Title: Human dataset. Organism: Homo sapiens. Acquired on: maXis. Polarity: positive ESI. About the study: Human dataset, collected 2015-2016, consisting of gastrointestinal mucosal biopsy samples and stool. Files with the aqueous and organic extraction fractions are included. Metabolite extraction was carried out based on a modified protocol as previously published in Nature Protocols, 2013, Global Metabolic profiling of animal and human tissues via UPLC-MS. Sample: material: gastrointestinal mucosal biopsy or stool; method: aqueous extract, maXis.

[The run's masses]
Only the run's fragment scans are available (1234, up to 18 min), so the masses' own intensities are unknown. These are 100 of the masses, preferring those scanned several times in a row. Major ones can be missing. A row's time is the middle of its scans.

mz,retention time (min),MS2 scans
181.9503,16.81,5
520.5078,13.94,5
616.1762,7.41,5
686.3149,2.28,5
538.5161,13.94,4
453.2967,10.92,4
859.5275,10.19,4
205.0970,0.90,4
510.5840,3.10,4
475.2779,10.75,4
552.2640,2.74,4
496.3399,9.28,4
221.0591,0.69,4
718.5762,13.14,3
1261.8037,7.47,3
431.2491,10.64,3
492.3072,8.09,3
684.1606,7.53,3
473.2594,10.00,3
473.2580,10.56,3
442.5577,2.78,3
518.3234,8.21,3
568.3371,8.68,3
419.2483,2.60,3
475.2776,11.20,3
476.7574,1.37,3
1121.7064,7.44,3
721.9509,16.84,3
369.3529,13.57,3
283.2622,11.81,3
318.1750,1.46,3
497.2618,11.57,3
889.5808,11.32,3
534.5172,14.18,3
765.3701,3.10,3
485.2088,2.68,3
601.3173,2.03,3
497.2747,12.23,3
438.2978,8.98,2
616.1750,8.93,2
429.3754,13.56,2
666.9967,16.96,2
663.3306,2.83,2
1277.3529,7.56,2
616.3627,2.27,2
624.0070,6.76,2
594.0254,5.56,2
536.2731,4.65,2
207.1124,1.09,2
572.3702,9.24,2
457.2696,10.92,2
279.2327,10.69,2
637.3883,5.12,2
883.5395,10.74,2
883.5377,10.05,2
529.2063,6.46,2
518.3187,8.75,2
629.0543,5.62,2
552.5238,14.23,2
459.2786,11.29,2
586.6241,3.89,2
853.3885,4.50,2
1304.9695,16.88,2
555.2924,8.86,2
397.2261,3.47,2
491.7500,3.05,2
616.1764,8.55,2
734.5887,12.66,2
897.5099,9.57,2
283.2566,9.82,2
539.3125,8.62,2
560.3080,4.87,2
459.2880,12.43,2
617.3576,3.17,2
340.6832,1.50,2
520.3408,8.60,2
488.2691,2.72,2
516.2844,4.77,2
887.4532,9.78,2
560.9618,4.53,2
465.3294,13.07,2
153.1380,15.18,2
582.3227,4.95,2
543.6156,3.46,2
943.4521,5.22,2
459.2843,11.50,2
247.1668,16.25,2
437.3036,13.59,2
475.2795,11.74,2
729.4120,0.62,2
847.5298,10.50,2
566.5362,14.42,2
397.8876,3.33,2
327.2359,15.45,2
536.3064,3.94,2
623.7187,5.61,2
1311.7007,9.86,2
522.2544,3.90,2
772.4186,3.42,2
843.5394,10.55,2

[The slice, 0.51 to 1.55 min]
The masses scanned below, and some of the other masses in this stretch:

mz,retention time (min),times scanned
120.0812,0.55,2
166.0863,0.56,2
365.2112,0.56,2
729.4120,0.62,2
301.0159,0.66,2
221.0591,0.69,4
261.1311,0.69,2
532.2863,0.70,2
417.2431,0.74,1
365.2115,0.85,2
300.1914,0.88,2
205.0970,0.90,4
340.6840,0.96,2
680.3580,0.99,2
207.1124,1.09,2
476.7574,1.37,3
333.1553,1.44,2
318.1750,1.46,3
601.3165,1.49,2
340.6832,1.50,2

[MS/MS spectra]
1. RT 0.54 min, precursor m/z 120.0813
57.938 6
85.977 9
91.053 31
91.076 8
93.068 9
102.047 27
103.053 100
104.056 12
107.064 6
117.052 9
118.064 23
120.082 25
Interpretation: The ion is C8H10N+. A better scan would help confirm this.
Fragment ions:
  120.082 = C8H10N+ precursor
  103.053 = C8H7+ loss of NH3
  91.053 = C7H7+ loss of CH3N

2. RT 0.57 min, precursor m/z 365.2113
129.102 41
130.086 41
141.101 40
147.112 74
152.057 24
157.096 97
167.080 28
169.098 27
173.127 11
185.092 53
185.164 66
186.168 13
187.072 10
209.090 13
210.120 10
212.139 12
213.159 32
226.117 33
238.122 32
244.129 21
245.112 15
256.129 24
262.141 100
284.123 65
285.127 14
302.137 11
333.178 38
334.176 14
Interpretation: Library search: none. No confident formula. Small ions: 147.112 C6H15N2O2+, 130.086 C6H12NO2+.

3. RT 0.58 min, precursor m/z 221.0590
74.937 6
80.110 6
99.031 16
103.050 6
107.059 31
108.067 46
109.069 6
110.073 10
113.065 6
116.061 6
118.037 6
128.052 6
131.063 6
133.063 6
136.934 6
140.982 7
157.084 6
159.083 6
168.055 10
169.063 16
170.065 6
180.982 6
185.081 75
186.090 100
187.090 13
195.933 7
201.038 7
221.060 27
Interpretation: Ion C10H10ClN4+, likely [M+H]+ of C10H9ClN4; structure open. A better scan would help confirm this.
Fragment ions:
  221.060 = C10H10ClN4+ precursor
  186.090 = C10H10N4+•
  185.081 = C10H9N4+ loss of HCl
  169.063 = C10H7N3+•
  107.059 = C6H7N2+

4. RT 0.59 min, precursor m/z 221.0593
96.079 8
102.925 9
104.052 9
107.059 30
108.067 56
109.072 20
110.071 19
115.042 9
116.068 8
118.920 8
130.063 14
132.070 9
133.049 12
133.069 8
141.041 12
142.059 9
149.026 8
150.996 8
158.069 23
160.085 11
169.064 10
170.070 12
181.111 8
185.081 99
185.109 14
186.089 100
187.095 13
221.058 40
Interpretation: Best ion formula, uncertain: C10H10ClN4+.
Fragment ions:
  221.058 = C10H10ClN4+ precursor
  186.089 = C10H10N4+•
  185.081 = C10H9N4+ loss of HCl
  170.070 = C10H8N3+ loss of H2ClN
  169.064 = C10H7N3+•
  107.059 = C6H7N2+

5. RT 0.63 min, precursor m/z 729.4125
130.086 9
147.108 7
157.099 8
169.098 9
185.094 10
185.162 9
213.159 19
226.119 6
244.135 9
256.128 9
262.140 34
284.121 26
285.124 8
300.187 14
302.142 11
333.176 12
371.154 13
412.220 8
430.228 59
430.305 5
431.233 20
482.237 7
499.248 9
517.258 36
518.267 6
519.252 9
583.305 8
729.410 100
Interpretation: Ion C32H57N8O11+, likely [M+H]+ of C32H56N8O11; structure open.
Fragment ions:
  729.410 = C32H57N8O11+ precursor
  518.267 = C23H40N3O10+
  430.305 = C25H40N3O3+
  412.220 = C18H30N5O6+
  300.187 = C9H26N5O6+
  213.159 = C11H21N2O2+
  185.094 = C11H11N3+•
  130.086 = C6H12NO2+

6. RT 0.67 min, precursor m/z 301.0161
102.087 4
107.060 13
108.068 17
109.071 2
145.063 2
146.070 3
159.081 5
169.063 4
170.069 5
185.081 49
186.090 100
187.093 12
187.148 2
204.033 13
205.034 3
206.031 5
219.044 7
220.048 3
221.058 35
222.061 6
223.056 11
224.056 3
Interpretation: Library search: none. No confident formula. Mass differences fit SO3 to 221.058.

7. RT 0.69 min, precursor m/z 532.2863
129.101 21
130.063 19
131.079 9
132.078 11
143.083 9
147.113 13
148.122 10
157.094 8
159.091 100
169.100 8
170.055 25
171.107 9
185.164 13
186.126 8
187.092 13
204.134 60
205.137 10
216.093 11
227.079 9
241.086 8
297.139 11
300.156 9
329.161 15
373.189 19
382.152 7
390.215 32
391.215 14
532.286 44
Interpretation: Best ion formula, uncertain: C25H38N7O6+.
Possible structures for C25H37N7O6 [M+H]+ (probability):
  0.15 CC(N)C(=O)NC(C)C(=O)NC(Cc1c[nH]c2ccccc12)C(=O)NCC(=O)NC(CCCCN)C(=O)O
  0.85 other
Fragment ions:
  532.286 = C25H38N7O6+ precursor
  391.215 = C14H29N7O6+•
  329.161 = C17H21N4O3+
  241.086 = C15H13O3+
  204.134 = C8H18N3O3+
  185.164 = C10H21N2O+
  170.055 = C6H8N3O3+
  169.100 = C13H13+
  159.091 = C10H11N2+
  147.113 = C6H15N2O2+
  129.101 = C6H13N2O+

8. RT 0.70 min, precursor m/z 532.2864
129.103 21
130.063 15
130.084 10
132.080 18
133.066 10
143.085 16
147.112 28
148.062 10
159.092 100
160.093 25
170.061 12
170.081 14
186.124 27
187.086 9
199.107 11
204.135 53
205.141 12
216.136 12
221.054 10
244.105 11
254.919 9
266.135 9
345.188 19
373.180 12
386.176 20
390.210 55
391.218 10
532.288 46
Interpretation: [M+H]+ of C25H37N7O6; a weak lead is CC(N)C(=O)NC(C)C(=O)NC(Cc1c[nH]c2ccccc12)C(=O)NCC(=O)NC(CCCCN)C(=O)O or something close to it.
Fragment ions:
  532.288 = C25H38N7O6+ precursor
  386.176 = C14H24N7O6+
  373.180 = C14H25N6O6+
  221.054 = C10H9N2O4+
  204.135 = C8H18N3O3+
  199.107 = C9H15N2O3+
  187.086 = C11H11N2O+
  186.124 = C8H16N3O2+
  170.081 = C8H12NO3+
  159.092 = C10H11N2+
  148.062 = C6H6N5+
  147.112 = C6H15N2O2+
  143.085 = C11H11+
  132.080 = C9H10N+
  129.103 = C6H13N2O+

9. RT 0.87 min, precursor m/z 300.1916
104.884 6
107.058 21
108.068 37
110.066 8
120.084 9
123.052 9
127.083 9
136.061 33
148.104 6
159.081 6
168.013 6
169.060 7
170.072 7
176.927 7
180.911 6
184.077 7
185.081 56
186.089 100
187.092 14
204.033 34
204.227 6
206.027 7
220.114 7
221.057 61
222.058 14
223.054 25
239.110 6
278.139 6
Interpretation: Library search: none. No confident formula. Small ions: 169.060 C7H9N2O3+.

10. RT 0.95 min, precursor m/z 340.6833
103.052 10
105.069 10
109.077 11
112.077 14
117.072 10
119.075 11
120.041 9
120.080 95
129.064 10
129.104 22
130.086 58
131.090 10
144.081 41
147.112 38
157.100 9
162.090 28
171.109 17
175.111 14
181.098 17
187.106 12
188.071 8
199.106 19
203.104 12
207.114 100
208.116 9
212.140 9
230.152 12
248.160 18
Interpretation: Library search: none. No confident formula. Small ions: 130.086 C6H12NO2+, 109.077 C6H9N2+, 105.069 C8H9+.

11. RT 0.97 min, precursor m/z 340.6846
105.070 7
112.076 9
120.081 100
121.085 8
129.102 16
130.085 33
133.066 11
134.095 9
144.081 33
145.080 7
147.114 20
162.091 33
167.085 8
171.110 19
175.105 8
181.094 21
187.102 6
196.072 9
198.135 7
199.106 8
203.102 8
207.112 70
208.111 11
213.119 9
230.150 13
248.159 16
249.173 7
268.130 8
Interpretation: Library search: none. No confident formula. Small ions: 134.095 C9H12N+, 129.102 C6H13N2O+, 120.081 C8H10N+, 112.076 C6H10NO+, 105.070 C8H9+. Commonly read as 120.081 (phenylalanine immonium), though other structures fit.

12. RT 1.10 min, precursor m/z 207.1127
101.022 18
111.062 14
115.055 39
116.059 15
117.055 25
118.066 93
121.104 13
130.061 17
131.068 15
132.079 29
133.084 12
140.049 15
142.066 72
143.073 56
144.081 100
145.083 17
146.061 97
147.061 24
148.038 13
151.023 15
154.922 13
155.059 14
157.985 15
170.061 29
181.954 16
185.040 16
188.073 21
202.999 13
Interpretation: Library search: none. No confident formula. Mass differences fit C3H9N to 148.038, C2H5NO2 to 132.079. Small ions: 144.081 C10H10N+, 115.055 C9H7+.

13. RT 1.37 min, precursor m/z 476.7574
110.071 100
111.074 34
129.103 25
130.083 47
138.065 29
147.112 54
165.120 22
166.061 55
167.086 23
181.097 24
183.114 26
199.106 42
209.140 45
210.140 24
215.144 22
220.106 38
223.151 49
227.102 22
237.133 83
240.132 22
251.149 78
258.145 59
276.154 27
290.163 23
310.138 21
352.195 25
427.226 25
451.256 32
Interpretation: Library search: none. No confident formula. Small ions: 147.112 C6H15N2O2+, 138.065 C6H8N3O+.

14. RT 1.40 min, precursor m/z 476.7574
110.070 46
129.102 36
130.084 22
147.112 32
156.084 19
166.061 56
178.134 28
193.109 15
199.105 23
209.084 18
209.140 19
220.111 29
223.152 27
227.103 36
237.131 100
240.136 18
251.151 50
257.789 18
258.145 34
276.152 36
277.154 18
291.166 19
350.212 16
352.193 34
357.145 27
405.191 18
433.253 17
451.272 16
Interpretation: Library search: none. No confident formula. Small ions: 147.112 C6H15N2O2+, 129.102 C6H13N2O+.

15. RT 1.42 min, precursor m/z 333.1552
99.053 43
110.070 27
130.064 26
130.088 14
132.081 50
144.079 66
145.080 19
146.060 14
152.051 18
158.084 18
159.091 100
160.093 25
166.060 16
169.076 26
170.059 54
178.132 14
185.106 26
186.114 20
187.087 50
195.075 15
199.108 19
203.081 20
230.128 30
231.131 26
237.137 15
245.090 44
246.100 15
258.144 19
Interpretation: [M+H]+ of C16H20N4O4; probably CC(N)C(=O)NC(Cc1c[nH]c2ccccc12)C(=O)NCC(=O)O or a near isomer.
Fragment ions:
  245.090 = C13H13N2O3+ loss of C3H8N2O
  230.128 = C13H16N3O+
  203.081 = C11H11N2O2+
  195.075 = C9H11N2O3+
  187.087 = C11H11N2O+
  186.114 = C12H14N2+•
  185.106 = C12H13N2+
  170.059 = C11H8NO+
  169.076 = C11H9N2+
  166.060 = C7H8N3O2+
  159.091 = C10H11N2+
  158.084 = C10H10N2+•
  146.060 = C9H8NO+
  132.081 = C9H10N+
  130.064 = C9H8N+

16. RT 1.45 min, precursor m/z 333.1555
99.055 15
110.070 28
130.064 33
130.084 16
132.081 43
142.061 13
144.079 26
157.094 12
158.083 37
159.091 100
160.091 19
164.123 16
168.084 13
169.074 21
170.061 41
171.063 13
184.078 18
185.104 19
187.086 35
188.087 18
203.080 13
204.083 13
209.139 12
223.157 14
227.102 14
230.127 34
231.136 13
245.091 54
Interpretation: [M+H]+ of C16H20N4O4; probably CC(N)C(=O)NC(Cc1c[nH]c2ccccc12)C(=O)NCC(=O)O or a near isomer.
Fragment ions:
  245.091 = C13H13N2O3+ loss of C3H8N2O
  230.127 = C13H16N3O+
  227.102 = C10H15N2O4+
  223.157 = C13H21NO2+•
  209.139 = C10H17N4O+
  203.080 = C11H11N2O2+
  187.086 = C11H11N2O+
  169.074 = C8H11NO3+•
  159.091 = C10H11N2+
  158.083 = C10H10N2+•
  144.079 = C10H10N+
  142.061 = C5H8N3O2+
  132.081 = C9H10N+
  130.064 = C9H8N+
  99.055 = C4H7N2O+

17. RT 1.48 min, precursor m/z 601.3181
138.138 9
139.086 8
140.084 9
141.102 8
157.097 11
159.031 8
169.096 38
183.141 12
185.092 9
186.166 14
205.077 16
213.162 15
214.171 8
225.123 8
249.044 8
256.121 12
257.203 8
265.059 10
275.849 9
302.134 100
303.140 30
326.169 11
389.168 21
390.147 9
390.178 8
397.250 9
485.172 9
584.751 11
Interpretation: Best ion formula, uncertain: C26H45N6O10+.
Possible structures for C26H44N6O10 [M+H]+ (probability):
  0.20 CC(C)CC(NC(=O)C(N)C(C)C)C(=O)NC(CO)C(=O)N1CCCC1C(=O)NC(C)C(=O)NC(CC(=O)O)C(=O)O
  0.80 other
Fragment ions:
  397.250 = C24H33N2O3+
  326.169 = C15H24N3O5+
  302.134 = C12H20N3O6+
  265.059 = C15H9N2O3+
  256.121 = C15H16N2O2+•
  225.123 = C11H17N2O3+
  213.162 = C16H21+
  205.077 = C14H9N2+
  185.092 = C8H13N2O3+
  169.096 = C8H13N2O2+
  157.097 = C7H13N2O2+
  141.102 = C7H13N2O+
  139.086 = C7H11N2O+

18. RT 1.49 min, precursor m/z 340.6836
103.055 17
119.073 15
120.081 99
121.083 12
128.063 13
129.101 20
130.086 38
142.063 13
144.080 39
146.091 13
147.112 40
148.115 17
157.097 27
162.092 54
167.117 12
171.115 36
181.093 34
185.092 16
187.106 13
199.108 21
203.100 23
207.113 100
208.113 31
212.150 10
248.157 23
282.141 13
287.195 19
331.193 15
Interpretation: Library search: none. No confident formula. Small ions: 120.081 C8H10N+, 103.055 C8H7+. Commonly read as 120.081 (phenylalanine immonium), though other structures fit.

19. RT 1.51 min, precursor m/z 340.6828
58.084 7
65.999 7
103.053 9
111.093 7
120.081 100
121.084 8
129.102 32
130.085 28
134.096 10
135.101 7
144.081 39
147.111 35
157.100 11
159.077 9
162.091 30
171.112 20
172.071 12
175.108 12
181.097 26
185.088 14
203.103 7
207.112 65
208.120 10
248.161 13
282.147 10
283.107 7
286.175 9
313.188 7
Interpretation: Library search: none. No confident formula. Small ions: 135.101 C6H15O3+, 134.096 C9H12N+, 120.081 C8H10N+. Commonly read as 120.081 (phenylalanine immonium), though other structures fit.

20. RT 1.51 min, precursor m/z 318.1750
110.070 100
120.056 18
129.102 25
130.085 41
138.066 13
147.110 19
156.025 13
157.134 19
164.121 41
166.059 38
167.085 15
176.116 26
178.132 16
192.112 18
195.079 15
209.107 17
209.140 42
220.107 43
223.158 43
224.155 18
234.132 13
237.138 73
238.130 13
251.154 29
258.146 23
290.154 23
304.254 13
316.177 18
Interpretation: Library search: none. No confident formula. Small ions: 110.070 C5H8N3+. Commonly read as 110.070 (histidine immonium), though other structures fit.

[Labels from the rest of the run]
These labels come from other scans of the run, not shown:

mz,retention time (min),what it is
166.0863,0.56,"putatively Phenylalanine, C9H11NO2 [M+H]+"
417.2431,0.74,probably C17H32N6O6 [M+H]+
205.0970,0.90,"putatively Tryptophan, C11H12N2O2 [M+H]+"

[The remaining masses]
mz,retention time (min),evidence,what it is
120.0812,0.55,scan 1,probably C8H10N+
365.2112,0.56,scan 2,no label
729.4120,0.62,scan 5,probably C32H56N8O11 [M+H]+
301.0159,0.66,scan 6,no label
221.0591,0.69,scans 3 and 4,probably C10H9ClN4 [M+H]+
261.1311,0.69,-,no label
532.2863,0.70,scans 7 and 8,"tentatively CC(N)C(=O)NC(C)C(=O)NC(Cc1c[nH]c2ccccc12)C(=O)NCC(=O)NC(CCCCN)C(=O)O or an isomer, C25H37N7O6 [M+H]+"
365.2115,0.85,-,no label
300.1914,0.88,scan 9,no label
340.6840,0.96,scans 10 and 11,no label
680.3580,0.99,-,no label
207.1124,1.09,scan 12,no label
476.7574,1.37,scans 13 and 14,no label
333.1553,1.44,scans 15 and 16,"likely CC(N)C(=O)NC(Cc1c[nH]c2ccccc12)C(=O)NCC(=O)O or an isomer, C16H20N4O4 [M+H]+"
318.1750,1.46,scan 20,no label
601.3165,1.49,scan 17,tentatively C26H45N6O10+
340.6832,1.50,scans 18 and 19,no label